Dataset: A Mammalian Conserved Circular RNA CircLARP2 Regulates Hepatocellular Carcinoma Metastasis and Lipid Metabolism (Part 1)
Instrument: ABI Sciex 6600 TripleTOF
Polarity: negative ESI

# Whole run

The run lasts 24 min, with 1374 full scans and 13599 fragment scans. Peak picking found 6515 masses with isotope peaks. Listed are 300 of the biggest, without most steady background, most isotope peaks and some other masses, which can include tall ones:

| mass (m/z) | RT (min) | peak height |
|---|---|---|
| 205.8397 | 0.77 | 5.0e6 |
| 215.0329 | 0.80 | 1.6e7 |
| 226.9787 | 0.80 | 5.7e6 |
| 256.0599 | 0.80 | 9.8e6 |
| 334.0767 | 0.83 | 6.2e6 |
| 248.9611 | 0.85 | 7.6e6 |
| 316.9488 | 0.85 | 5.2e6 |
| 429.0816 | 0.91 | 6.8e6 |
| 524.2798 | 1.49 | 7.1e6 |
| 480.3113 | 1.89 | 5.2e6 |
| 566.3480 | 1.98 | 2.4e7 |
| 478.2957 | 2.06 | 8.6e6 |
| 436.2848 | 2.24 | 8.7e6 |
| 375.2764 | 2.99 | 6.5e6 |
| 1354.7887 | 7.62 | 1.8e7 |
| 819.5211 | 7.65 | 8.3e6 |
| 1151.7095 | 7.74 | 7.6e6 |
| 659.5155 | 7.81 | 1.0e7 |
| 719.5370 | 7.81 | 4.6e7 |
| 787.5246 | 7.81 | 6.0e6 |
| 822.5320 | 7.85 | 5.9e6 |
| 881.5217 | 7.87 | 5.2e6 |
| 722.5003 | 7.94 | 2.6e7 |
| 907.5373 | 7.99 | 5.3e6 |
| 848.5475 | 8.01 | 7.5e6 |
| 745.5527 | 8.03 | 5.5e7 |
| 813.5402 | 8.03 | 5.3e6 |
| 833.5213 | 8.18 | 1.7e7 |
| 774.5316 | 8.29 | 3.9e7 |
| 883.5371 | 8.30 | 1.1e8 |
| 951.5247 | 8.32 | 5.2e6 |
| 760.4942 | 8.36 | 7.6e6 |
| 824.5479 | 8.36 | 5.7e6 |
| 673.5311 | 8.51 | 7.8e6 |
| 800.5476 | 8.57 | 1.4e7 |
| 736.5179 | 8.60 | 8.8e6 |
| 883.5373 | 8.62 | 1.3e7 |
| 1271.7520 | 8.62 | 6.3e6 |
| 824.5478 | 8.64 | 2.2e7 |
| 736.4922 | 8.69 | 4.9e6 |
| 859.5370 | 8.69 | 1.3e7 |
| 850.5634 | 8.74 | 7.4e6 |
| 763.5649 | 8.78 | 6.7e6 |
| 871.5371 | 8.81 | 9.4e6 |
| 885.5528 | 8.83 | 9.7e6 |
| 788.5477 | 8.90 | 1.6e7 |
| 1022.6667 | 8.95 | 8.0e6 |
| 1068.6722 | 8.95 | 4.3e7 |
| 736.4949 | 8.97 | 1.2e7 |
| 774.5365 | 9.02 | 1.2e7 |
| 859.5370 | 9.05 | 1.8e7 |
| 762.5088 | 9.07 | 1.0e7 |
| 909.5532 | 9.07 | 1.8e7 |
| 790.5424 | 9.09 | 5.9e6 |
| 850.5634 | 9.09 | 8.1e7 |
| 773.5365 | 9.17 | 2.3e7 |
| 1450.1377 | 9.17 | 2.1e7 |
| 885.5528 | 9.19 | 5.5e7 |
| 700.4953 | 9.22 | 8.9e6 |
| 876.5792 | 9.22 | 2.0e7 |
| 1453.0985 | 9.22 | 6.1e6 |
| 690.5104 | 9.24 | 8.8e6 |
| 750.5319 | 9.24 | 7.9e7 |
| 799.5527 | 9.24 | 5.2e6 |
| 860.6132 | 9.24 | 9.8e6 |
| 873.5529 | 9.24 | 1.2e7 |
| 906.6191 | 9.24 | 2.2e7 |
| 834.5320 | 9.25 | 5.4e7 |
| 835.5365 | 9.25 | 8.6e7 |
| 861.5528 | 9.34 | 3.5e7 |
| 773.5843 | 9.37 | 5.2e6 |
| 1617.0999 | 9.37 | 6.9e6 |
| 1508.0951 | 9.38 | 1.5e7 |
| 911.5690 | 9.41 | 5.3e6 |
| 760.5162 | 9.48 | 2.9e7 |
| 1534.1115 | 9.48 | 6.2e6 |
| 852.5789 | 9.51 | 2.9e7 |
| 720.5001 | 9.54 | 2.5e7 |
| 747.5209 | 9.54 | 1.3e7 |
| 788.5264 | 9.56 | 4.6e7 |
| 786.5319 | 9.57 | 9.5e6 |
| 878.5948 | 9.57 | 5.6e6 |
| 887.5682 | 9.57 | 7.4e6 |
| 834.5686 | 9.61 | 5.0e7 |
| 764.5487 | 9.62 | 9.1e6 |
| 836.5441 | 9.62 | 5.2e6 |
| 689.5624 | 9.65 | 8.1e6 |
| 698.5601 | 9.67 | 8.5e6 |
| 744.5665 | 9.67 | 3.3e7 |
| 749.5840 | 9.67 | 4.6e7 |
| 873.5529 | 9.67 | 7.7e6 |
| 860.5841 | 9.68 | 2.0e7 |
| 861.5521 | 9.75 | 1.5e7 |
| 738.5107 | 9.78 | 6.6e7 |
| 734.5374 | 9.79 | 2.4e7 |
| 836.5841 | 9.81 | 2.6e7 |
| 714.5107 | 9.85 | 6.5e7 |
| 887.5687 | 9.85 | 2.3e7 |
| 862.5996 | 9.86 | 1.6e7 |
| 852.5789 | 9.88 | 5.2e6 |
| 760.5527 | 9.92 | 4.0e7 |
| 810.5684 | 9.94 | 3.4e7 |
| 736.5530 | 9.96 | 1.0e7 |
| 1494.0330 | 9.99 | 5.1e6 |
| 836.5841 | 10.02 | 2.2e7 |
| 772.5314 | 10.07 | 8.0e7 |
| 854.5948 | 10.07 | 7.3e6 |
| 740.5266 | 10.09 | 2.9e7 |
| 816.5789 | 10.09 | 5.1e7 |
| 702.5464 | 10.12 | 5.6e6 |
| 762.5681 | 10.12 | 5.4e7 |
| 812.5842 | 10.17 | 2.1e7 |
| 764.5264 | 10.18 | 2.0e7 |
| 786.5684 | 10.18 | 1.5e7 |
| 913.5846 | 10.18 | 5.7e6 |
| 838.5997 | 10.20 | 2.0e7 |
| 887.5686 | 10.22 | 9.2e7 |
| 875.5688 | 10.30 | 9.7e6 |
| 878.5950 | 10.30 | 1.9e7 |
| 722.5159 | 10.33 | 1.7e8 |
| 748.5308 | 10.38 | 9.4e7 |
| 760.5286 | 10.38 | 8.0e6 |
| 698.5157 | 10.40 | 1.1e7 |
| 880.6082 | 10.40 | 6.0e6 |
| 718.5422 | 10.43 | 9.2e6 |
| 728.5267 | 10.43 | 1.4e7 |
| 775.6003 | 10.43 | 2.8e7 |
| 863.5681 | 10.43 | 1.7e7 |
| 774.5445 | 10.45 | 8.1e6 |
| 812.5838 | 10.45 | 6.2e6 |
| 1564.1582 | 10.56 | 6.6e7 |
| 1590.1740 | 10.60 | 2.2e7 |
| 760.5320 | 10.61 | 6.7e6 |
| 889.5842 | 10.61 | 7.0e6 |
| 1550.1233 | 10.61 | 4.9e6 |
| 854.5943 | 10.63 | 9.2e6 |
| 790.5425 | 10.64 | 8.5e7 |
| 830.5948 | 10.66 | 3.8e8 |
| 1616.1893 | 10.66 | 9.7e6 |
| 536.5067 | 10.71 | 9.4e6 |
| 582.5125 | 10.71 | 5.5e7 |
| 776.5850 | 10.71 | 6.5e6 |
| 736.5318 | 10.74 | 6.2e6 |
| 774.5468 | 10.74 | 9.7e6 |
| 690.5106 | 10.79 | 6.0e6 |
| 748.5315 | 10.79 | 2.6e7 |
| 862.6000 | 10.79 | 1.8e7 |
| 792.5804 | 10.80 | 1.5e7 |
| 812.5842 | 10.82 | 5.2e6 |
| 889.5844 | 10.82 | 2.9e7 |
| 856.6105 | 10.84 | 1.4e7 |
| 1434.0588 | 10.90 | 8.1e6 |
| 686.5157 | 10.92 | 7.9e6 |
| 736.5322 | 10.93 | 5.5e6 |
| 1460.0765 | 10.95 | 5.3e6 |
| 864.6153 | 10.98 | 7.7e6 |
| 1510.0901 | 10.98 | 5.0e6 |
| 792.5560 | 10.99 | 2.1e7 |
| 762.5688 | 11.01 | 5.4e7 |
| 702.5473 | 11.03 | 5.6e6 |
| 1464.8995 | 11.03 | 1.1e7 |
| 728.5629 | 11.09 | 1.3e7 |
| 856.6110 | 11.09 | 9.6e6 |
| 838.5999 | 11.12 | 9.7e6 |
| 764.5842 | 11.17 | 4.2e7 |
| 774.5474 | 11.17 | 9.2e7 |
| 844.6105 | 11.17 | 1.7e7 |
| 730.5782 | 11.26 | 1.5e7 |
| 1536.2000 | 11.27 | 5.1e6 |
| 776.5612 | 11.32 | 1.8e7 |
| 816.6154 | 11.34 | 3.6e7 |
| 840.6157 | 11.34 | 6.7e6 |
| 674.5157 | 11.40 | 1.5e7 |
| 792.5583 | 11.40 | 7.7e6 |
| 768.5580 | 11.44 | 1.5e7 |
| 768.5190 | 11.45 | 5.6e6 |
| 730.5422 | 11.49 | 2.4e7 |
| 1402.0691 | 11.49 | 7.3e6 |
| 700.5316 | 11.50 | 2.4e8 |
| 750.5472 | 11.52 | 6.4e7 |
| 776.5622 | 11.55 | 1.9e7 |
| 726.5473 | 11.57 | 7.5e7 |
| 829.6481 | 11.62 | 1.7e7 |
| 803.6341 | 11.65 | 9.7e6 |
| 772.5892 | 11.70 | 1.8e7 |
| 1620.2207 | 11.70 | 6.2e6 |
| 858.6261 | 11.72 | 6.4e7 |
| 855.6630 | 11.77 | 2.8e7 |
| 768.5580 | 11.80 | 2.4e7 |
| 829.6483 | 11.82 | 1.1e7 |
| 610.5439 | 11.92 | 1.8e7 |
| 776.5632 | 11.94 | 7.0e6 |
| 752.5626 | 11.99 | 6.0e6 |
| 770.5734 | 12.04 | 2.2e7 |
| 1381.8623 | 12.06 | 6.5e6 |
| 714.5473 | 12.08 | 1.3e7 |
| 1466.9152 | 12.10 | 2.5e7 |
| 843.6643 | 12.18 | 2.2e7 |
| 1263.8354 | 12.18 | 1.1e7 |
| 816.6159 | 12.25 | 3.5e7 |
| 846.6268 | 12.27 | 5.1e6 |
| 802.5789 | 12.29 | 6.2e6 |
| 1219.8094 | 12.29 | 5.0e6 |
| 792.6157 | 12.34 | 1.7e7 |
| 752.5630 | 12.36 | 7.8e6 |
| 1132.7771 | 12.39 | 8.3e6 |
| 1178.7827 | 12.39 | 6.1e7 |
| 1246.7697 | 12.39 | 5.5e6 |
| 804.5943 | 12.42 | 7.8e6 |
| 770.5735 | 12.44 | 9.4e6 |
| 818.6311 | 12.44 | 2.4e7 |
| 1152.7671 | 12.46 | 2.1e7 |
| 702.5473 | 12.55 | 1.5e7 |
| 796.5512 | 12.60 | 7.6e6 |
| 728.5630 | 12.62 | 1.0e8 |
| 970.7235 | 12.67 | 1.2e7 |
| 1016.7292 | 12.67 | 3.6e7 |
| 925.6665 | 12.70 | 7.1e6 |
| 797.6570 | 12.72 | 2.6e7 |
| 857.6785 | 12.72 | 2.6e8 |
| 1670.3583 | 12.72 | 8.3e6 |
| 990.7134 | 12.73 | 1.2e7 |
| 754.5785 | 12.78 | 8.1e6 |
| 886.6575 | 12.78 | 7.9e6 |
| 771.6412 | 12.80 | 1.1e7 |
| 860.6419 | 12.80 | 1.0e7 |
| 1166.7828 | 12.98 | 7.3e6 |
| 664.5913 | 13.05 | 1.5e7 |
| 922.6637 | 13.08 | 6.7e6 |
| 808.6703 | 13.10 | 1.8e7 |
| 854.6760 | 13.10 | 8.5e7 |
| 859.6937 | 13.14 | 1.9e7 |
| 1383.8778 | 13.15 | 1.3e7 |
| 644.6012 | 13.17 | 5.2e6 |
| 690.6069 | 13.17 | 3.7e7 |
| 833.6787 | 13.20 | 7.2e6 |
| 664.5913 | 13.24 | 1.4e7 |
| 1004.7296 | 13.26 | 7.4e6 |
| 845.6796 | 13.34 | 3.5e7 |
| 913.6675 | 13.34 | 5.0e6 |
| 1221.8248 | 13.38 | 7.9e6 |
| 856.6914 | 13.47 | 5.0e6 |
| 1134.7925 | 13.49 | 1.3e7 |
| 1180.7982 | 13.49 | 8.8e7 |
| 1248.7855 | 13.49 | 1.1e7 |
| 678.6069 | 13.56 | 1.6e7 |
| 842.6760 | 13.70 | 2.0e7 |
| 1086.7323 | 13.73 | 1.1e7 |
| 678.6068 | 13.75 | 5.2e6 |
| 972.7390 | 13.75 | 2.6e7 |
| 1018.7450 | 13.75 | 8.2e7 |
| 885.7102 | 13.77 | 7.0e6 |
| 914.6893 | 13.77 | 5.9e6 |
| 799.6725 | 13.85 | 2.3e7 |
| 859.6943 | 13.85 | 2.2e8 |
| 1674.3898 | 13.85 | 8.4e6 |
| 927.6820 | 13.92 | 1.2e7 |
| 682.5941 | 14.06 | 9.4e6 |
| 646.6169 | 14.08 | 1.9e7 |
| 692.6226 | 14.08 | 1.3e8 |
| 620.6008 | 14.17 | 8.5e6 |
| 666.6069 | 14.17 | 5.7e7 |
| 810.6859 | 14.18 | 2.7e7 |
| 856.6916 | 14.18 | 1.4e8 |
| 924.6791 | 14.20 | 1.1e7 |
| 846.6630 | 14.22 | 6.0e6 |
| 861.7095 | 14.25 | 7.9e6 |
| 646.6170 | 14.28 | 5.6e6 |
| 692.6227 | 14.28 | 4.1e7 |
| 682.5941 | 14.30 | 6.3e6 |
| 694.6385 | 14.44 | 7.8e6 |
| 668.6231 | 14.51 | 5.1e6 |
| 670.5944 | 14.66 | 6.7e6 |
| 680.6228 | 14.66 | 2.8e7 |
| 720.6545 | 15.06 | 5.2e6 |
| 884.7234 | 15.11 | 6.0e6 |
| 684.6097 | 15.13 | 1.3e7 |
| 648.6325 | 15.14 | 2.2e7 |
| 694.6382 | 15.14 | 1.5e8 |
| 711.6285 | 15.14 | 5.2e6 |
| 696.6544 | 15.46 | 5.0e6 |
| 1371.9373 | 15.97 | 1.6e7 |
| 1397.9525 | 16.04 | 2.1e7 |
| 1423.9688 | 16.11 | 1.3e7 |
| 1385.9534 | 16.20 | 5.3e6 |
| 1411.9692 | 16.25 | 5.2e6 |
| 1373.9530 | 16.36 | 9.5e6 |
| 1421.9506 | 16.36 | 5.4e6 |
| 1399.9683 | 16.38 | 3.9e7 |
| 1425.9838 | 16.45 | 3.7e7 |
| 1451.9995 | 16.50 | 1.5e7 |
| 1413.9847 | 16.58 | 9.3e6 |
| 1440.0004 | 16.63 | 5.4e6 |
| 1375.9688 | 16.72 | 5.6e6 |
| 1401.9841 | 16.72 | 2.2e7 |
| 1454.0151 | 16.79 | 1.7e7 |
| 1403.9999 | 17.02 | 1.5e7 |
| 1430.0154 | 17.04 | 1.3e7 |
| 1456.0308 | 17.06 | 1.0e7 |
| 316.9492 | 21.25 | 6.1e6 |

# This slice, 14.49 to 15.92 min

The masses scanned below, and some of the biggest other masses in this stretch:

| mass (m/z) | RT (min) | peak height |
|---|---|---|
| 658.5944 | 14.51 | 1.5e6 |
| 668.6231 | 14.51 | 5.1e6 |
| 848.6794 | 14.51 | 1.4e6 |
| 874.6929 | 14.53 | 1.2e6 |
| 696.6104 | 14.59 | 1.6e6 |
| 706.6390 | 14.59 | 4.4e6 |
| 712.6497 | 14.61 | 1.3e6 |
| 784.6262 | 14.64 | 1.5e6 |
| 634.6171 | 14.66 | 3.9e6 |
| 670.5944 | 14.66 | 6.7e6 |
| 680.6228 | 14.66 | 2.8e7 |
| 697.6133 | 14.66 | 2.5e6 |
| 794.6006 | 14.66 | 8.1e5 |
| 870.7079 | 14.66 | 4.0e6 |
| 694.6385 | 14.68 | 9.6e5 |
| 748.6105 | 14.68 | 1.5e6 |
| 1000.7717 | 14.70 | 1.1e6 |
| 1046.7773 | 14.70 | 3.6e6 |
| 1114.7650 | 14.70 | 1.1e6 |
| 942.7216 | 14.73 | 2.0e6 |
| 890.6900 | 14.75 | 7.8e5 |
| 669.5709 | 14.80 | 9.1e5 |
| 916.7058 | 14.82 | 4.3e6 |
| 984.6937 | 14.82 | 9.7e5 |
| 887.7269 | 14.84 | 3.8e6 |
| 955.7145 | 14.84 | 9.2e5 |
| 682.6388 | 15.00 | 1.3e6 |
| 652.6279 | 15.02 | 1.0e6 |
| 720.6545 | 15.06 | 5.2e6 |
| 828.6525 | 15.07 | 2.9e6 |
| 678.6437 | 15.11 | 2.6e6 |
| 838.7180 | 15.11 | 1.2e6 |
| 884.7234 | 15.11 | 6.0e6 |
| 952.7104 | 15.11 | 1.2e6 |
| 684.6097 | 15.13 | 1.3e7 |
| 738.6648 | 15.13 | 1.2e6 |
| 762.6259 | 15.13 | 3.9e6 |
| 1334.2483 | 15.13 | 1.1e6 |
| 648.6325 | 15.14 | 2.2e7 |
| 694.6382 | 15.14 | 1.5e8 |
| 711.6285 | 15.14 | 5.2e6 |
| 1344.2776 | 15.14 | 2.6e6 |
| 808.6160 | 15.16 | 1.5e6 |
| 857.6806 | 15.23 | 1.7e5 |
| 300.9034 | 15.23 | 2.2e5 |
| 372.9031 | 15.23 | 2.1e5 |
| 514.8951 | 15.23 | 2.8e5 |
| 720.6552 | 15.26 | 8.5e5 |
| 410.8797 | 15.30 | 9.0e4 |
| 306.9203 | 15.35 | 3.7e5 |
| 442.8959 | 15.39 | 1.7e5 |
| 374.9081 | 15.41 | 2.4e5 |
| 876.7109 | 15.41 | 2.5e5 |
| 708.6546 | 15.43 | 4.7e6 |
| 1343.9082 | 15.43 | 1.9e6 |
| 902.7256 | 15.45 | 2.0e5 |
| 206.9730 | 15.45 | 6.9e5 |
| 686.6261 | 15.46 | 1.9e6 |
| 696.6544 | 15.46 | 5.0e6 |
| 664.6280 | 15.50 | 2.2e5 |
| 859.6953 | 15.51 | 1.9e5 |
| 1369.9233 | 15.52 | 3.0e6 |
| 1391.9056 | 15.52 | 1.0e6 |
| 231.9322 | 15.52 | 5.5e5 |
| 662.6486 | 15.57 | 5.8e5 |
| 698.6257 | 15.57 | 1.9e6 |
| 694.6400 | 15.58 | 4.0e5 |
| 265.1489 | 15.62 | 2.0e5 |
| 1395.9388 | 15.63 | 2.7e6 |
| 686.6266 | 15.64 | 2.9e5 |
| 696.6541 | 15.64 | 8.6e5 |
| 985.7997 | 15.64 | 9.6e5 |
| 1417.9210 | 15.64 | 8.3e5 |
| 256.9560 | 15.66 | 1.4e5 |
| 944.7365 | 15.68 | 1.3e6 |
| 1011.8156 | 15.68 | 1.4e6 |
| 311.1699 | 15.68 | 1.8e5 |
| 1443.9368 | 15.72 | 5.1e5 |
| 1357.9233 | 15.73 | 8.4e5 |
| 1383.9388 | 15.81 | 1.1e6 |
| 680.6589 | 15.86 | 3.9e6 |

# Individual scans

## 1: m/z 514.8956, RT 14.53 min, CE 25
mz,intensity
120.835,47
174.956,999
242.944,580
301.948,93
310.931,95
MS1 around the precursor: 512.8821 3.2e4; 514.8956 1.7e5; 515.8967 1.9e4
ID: Reads as inorganic or metal-containing ion. (p = 0.80)

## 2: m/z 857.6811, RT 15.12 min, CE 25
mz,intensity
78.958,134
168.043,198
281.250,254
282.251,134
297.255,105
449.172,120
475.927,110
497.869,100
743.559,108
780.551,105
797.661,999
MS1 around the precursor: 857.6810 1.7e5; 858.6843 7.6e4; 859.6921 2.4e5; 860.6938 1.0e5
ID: Level 3: SM 42:2;O2 | C47H93N2O6P | [M+HCOO]-. Only the total of carbons and double bonds is known.
Peaks:
168.043 C4H11NO4P-
281.250 C18H33O2-

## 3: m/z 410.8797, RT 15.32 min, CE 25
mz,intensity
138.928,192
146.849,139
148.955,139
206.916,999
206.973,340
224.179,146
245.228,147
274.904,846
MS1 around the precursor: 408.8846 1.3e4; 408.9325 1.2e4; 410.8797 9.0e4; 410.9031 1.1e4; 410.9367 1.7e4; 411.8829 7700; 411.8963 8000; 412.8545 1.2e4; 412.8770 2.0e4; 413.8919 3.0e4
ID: Reads as inorganic or metal-containing ion. (p = 0.80)

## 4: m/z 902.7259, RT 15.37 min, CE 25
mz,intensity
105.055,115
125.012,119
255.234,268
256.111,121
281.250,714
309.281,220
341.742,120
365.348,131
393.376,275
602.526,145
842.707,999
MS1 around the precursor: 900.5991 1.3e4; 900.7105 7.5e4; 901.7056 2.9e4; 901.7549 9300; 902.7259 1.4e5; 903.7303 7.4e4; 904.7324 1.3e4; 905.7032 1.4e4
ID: The ion is C51H101NO9P-. (p = 0.97). Likely class: Glycerophospholipids.
Peaks:
105.055 C4H9O3-
125.012 C5H3NO3-•
255.234 C16H31O2-
256.111 C12H19NO3P-
281.250 C18H33O2-
309.281 C20H37O2-
393.376 C26H49O2-

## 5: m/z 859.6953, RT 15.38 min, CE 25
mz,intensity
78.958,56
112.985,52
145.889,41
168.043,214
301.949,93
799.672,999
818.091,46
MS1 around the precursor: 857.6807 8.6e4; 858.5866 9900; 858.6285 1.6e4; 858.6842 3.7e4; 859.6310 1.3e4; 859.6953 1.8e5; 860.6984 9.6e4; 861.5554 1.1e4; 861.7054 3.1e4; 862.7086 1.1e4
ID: [M+HCOO]- of SM 42:1;O2, C47H95N2O6P (rule-based lipid annotation).
Peaks:
78.958 O3P-
168.043 C4H11NO4P-
799.672 C46H92N2O6P- (C2H4O2 lost)

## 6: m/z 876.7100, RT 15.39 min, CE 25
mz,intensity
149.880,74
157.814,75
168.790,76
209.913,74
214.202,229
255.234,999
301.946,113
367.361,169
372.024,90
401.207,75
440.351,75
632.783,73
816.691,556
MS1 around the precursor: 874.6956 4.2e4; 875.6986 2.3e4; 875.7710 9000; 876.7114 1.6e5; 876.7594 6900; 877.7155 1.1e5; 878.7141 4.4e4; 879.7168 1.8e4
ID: Likely formula C48H98NO7P ([M+HCOO]-, ion C49H99NO9P-).

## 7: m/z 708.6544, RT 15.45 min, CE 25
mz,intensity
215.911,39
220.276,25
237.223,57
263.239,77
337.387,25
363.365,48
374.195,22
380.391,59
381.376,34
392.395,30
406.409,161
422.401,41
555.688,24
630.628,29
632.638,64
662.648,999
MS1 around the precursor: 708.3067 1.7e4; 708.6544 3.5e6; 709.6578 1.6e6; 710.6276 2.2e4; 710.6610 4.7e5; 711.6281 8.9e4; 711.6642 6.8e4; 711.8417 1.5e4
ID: The ion is C44H86NO5-. (p = 1.00).
Peaks:
237.223 C16H29O-
263.239 C18H31O-
363.365 C25H47O-
380.391 C25H50NO-
422.401 C27H52NO2-
632.638 C42H82NO2- (C2H4O3 lost)
662.648 C43H84NO3- (CH2O2 lost)

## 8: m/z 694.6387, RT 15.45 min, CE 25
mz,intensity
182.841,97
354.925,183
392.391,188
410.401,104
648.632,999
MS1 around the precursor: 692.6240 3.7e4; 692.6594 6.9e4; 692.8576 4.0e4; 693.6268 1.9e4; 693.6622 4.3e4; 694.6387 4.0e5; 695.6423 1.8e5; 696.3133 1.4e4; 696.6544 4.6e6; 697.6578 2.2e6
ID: The ion is C43H84NO5-. (p = 0.98).
Peaks:
392.391 C26H50NO-
410.401 C26H52NO2-
648.632 C42H82NO3- (CH2O2 lost)

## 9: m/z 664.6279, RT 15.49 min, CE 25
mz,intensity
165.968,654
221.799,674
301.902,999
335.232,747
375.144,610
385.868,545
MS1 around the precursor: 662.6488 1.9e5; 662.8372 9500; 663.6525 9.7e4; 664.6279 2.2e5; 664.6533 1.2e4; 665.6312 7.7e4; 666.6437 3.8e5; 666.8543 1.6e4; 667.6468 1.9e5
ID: Reads as inorganic or metal-containing ion. (p = 0.65)

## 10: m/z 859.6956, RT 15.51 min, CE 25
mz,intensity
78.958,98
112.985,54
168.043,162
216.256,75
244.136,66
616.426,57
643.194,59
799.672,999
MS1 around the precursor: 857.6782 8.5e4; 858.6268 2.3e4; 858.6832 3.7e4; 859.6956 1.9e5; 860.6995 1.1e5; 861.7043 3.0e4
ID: Level 3: SM 42:1;O2 | C47H95N2O6P | [M+HCOO]-.
Peaks:
168.043 C4H11NO4P-
244.136 C15H18NO2-
799.672 C46H92N2O6P- (C2H4O2 lost)

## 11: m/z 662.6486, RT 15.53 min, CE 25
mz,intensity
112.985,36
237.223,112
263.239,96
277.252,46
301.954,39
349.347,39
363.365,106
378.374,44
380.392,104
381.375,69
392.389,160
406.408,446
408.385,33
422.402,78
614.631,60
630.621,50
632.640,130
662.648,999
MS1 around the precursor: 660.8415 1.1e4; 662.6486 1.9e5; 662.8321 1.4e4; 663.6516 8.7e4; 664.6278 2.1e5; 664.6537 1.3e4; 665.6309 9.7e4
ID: Likely formula C43H85NO3 ([M-H]-, ion C43H84NO3-). (p = 0.97). Likely class: Sphingolipids.
Peaks:
237.223 C16H29O-
263.239 C18H31O-
363.365 C25H47O-
380.392 C25H50NO-
381.375 C25H49O2-
406.408 C27H52NO-
422.402 C27H52NO2-
630.621 C42H80NO2- (CH4O lost)
662.648 precursor

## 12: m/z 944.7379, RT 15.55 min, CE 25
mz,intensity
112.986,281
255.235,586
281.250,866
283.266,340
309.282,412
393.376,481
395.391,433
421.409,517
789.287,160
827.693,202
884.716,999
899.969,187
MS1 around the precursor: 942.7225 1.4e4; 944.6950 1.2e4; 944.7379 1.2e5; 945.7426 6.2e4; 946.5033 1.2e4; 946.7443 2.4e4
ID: phosphatidylcholine; PC 44:1; C52H102NO8P; [M+HCOO]-.
Peaks:
281.250 C18H33O2-
283.266 C18H35O2-
393.376 C26H49O2-
395.391 C26H51O2-
827.693 C49H96O7P- (C4H7NO3 lost)
884.716 C51H99NO8P- (C2H4O2 lost)

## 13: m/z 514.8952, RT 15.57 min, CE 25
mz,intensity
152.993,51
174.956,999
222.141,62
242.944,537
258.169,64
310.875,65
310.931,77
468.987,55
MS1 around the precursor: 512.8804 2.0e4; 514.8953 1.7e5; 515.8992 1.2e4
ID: Reads as inorganic or metal-containing ion. (p = 0.80)

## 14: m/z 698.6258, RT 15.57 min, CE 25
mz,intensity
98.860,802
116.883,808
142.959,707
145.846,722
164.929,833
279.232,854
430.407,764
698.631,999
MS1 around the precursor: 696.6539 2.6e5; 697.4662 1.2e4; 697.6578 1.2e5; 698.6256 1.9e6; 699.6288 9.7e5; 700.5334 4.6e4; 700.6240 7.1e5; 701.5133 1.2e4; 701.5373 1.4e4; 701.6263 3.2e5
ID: Elutes with scan 11, and the two masses fit one molecule, C43H85NO3, as [M-H]- there and [M+Cl]- here. Without that clue: Reads as inorganic or metal-containing ion. (p = 0.65)

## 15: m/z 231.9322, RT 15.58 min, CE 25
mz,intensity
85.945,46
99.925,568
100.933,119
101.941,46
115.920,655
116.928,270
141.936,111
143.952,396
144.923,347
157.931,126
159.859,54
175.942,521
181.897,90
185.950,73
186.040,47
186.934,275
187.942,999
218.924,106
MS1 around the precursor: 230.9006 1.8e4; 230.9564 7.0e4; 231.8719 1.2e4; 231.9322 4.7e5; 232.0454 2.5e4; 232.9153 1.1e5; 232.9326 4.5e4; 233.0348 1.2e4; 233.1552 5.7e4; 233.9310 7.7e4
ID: Reads as inorganic or metal-containing ion. (p = 0.80)

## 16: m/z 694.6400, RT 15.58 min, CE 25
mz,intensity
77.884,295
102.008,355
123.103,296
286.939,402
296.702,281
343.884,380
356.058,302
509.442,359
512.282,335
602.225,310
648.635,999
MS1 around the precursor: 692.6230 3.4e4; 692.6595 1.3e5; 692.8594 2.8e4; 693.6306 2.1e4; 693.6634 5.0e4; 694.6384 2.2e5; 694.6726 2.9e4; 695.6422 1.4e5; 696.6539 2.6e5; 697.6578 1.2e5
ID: The ion is C43H84NO5-. A better scan would help confirm this. Some main peaks are unassigned, so the spectrum may be mixed.

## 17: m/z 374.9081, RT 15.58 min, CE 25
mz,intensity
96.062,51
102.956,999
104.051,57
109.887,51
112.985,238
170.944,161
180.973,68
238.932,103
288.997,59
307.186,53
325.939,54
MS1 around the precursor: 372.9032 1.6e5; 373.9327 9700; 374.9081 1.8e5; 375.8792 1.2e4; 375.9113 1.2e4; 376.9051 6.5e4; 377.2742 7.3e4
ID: Reads as salt cluster ion (C5H5O10ClNa5-). (p = 0.97)

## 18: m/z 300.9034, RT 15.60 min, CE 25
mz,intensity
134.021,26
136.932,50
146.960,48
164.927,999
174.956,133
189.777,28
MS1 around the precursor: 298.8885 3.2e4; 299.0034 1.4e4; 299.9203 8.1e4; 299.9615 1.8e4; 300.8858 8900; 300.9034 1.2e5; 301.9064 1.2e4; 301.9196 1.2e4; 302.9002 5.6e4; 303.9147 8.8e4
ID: Reads as inorganic or metal-containing ion. (p = 0.80)

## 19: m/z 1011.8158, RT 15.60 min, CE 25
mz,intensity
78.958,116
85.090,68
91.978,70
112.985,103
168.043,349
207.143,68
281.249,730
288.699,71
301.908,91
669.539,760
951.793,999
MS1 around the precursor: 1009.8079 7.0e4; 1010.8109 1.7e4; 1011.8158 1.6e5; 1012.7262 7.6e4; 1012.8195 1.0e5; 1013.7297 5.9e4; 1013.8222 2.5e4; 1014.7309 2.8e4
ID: Ion formula probably C58H112N2O9P-. (p = 0.66).
Peaks:
168.043 C4H11NO4P-
281.249 C18H33O2-
951.793 C56H108N2O7P- (C2H4O2 lost)
Ranked candidates for C57H111N2O7P [M+HCOO]-:
CCCCCCC=CCCCCCCCCCC(=O)OC(C=CCCCCCCCCCCCCC)C(COP(=O)([O-])OCC[N+](C)(C)C)NC(=O)CCCCCCCCCCCCCCC 16%
CCCCCCC=CCCCCCCCCCC(=O)OC(C=CCCCCCCCCCCC)C(COP(=O)([O-])OCC[N+](C)(C)C)NC(=O)CCCCCCCCCCCCCCCCC 8%
other 76%

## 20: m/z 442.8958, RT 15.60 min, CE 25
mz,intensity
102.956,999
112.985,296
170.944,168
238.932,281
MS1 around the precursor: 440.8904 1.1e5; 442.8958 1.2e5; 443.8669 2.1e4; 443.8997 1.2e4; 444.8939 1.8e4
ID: Reads as inorganic or metal-containing ion. (p = 0.80)

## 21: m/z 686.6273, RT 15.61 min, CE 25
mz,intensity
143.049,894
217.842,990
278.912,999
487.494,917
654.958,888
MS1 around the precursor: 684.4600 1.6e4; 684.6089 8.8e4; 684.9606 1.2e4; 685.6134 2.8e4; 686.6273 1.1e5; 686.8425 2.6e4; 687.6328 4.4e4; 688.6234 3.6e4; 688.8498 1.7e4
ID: Reads as inorganic or metal-containing ion. (p = 0.65)

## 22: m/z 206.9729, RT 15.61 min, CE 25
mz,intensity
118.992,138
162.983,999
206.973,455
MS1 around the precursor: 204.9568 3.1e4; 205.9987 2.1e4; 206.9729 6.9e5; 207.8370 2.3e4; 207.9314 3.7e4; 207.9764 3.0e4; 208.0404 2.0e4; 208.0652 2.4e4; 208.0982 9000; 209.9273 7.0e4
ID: Reads as inorganic or metal-containing ion. (p = 0.80)

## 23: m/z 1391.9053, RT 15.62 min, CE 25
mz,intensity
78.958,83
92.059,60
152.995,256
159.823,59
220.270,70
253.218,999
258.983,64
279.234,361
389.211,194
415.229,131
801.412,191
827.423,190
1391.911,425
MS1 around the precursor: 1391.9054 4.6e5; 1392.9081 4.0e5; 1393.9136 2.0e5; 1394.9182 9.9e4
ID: Ion formula probably C77H133O17P2-. A better scan would help confirm this. (p = 0.69).
Peaks:
152.995 C3H6O5P-
253.218 C16H29O2-
279.234 C18H31O2-
389.211 C19H34O6P-
415.229 C28H31O3-
1391.911 precursor

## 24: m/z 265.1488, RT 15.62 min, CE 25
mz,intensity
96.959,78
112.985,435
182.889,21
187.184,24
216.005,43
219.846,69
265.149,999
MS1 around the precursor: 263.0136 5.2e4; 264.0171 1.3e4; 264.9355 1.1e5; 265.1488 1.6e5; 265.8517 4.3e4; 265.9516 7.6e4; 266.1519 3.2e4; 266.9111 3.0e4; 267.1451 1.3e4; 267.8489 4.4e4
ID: Ion formula probably C12H25O4S-.

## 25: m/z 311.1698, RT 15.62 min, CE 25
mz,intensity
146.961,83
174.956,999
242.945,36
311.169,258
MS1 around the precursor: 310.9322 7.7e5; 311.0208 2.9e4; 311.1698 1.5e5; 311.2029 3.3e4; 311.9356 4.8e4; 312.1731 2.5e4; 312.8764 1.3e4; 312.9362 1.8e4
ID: Ion formula probably C17H27O3S-. This spectrum alone may not be enough to confirm it. Some main peaks are unassigned, so the spectrum may be mixed. The spectrum may be mixed.

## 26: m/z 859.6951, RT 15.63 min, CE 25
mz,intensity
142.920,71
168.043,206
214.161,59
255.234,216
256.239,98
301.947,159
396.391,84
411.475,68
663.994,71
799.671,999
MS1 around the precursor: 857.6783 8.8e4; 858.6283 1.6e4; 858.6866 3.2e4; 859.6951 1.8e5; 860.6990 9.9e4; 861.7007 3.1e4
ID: Lipid: SM 42:1;O2 (C47H95N2O6P, [M+HCOO]-).
Peaks:
168.043 C4H11NO4P-
214.161 C15H20N-
255.234 C16H31O2-
799.671 C46H92N2O6P- (C2H4O2 lost)

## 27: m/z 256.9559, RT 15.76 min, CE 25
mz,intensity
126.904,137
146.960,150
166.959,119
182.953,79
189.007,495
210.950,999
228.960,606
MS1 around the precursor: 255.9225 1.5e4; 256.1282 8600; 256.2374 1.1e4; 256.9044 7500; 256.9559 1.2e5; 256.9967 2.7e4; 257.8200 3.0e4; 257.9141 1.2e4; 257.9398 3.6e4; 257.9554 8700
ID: Reads as inorganic or metal-containing ion. (p = 0.80)

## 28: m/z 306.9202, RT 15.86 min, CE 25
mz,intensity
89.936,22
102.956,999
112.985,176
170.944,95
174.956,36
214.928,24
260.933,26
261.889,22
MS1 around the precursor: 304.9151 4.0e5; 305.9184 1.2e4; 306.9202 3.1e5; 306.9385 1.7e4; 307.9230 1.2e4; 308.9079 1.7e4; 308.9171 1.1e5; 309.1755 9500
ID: Reads as inorganic or metal-containing ion. (p = 0.80)

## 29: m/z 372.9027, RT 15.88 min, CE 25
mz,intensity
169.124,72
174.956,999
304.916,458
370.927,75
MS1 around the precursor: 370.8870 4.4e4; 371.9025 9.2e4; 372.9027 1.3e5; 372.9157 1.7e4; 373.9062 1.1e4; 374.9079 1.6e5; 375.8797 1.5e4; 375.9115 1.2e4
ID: Reads as inorganic or metal-containing ion. (p = 0.65)

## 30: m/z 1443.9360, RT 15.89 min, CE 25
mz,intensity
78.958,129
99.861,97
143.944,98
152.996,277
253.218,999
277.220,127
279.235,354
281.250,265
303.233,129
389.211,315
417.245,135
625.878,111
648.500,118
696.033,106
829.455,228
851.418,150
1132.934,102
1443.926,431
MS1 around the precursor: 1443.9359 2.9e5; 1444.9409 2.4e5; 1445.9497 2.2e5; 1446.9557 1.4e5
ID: Ion formula probably C79H138NaO17P2-. Another ion of the same compound would help confirm this. (p = 0.79).
Peaks:
253.218 C16H29O2-
279.235 C18H31O2-
281.250 C18H33O2-
417.245 C28H33O3-
1443.926 precursor

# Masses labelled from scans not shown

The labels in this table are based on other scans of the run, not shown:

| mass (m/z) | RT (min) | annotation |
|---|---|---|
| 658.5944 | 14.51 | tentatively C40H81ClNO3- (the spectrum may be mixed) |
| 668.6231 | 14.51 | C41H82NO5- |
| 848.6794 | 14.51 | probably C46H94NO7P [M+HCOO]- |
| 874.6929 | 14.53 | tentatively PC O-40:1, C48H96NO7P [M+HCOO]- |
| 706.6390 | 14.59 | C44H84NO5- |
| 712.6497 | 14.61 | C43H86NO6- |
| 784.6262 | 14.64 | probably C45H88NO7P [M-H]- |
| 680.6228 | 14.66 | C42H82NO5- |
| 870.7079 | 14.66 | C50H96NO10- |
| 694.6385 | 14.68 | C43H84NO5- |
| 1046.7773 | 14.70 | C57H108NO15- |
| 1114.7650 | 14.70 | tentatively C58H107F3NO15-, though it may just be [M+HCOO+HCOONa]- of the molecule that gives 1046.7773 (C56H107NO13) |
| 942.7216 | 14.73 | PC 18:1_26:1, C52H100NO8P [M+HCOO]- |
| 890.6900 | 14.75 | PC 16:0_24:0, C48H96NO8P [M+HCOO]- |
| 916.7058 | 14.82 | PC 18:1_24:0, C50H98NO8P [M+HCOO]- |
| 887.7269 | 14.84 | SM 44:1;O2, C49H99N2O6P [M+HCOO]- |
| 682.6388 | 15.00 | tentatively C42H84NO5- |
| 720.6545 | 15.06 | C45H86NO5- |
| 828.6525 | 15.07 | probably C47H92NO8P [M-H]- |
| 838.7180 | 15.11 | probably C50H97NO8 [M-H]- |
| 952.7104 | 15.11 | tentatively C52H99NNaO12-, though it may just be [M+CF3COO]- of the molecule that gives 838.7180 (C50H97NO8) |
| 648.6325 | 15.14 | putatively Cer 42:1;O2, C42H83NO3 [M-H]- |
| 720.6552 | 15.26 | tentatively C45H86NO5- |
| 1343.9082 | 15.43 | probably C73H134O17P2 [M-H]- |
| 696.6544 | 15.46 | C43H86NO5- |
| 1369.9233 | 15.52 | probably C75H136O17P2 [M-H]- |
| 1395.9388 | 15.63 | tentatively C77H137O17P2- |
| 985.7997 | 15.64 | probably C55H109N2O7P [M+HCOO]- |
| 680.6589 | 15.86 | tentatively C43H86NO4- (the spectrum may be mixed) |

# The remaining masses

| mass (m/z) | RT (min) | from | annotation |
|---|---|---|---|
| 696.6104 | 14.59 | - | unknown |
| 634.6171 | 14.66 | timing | probably [M-H]- of the molecule that gives 680.6228 (C41H81NO3) |
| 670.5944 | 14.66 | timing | probably [M+Cl]- of the molecule that gives 680.6228 (C41H81NO3) |
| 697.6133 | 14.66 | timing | probably [M+NO3]- of the molecule that gives 680.6228 (C41H81NO3) |
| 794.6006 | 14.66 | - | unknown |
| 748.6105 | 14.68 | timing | probably [M+HCOO+HCOONa]- of the molecule that gives 680.6228 (C41H81NO3) |
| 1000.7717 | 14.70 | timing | probably [M-H]- of the molecule that gives 1046.7773 (C56H107NO13) |
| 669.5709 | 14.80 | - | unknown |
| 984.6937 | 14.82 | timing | probably [M+HCOO+HCOONa]- of the molecule that gives 916.7058 (PC 18:1_24:0) |
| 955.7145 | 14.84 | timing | probably [M+HCOO+HCOONa]- of the molecule that gives 887.7269 (SM 44:1;O2) |
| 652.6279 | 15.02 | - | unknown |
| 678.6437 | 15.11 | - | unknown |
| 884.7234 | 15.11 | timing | probably [M+HCOO]- of the molecule that gives 838.7180 (C50H97NO8) |
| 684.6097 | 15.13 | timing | probably [M+Cl]- of the molecule that gives 648.6325 (putatively Cer 42:1;O2) |
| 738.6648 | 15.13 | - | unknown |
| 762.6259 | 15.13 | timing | probably [M+CF3COO]- of the molecule that gives 648.6325 (putatively Cer 42:1;O2) |
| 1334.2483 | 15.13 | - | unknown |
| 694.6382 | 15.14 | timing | probably [M+HCOO]- of the molecule that gives 648.6325 (putatively Cer 42:1;O2) |
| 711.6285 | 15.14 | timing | probably [M+NO3]- of the molecule that gives 648.6325 (putatively Cer 42:1;O2) |
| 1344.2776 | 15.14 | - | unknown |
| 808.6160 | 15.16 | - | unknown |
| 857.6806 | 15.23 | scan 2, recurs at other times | SM 42:2;O2, C47H93N2O6P [M+HCOO]- (perhaps background, or a peak's tail) |
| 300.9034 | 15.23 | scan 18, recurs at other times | probably an inorganic or metal-containing ion (perhaps background, or a peak's tail) |
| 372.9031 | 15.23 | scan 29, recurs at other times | probably an inorganic or metal-containing ion (perhaps background, or a peak's tail) |
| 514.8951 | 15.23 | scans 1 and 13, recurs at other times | probably an inorganic or metal-containing ion (perhaps background, or a peak's tail) |
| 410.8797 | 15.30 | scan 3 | probably an inorganic or metal-containing ion |
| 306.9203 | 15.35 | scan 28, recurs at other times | probably an inorganic or metal-containing ion (perhaps background, or a peak's tail) |
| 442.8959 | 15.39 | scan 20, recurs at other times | probably an inorganic or metal-containing ion (perhaps background, or a peak's tail) |
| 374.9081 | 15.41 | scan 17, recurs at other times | probably a salt cluster ion (perhaps background, or a peak's tail) |
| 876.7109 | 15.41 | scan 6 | probably C48H98NO7P [M+HCOO]- |
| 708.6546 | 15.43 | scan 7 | C44H86NO5- |
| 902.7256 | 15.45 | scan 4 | C51H101NO9P- |
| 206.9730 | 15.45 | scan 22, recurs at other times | probably an inorganic or metal-containing ion (perhaps background, or a peak's tail) |
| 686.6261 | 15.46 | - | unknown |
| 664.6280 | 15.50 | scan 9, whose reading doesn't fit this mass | unknown |
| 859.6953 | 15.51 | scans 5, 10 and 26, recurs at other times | SM 42:1;O2, C47H95N2O6P [M+HCOO]- (perhaps background, or a peak's tail) |
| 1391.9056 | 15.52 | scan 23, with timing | tentatively C77H133O17P2-, though it may just be [M+Na-2H]- of the molecule that gives 1369.9233 (C75H136O17P2) |
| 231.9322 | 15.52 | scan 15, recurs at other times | probably an inorganic or metal-containing ion (perhaps background, or a peak's tail) |
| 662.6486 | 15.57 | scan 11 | probably C43H85NO3 [M-H]- |
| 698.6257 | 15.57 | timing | probably [M+Cl]- of the molecule that gives 662.6486 (C43H85NO3) |
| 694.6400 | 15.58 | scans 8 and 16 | C43H84NO5- |
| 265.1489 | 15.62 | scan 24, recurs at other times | tentatively C12H25O4S- (perhaps background, or a peak's tail) |
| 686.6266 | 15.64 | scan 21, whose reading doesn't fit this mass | unknown |
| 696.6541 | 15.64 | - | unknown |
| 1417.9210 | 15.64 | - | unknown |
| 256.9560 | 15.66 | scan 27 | probably an inorganic or metal-containing ion |
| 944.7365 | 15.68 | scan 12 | PC 44:1, C52H102NO8P [M+HCOO]- |
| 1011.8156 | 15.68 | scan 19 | tentatively C58H112N2O9P- |
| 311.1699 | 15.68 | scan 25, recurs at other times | tentatively C17H27O3S- (the spectrum may be mixed) (perhaps background, or a peak's tail) |
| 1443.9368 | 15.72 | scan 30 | tentatively C79H138NaO17P2- |
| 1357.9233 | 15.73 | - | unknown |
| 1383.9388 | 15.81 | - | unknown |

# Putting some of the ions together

- At 14.66 min, 5 masses probably come from one molecule, C41H81NO3: 680.6228 [M+HCOO]-, 634.6171 [M-H]-, 670.5944 [M+Cl]-, 697.6133 [M+NO3]- and 748.6105 [M+HCOO+HCOONa]-.
- At 14.70 min, 2 masses probably come from one molecule, C56H107NO13: 1046.7773 [M+HCOO]- and 1000.7717 [M-H]-.
- At 14.82 min, 2 masses probably come from one molecule, PC 18:1_24:0 (C50H98NO8P): 916.7058 [M+HCOO]- and 984.6937 [M+HCOO+HCOONa]-.
- At 14.84 min, 2 masses probably come from one molecule, SM 44:1;O2 (C49H99N2O6P): 887.7269 [M+HCOO]- and 955.7145 [M+HCOO+HCOONa]-.
- At 15.11 min, 2 masses probably come from one molecule, C50H97NO8: 838.7180 [M-H]- and 884.7234 [M+HCOO]-.
- At 15.14 min, 5 masses probably come from one molecule, putatively Cer 42:1;O2 (C42H83NO3): 648.6325 [M-H]-, 694.6382 [M+HCOO]-, 684.6097 [M+Cl]-, 711.6285 [M+NO3]- and 762.6259 [M+CF3COO]-.
- At 15.57 min, 2 masses probably come from one molecule, C43H85NO3: 662.6486 [M-H]- and 698.6257 [M+Cl]-.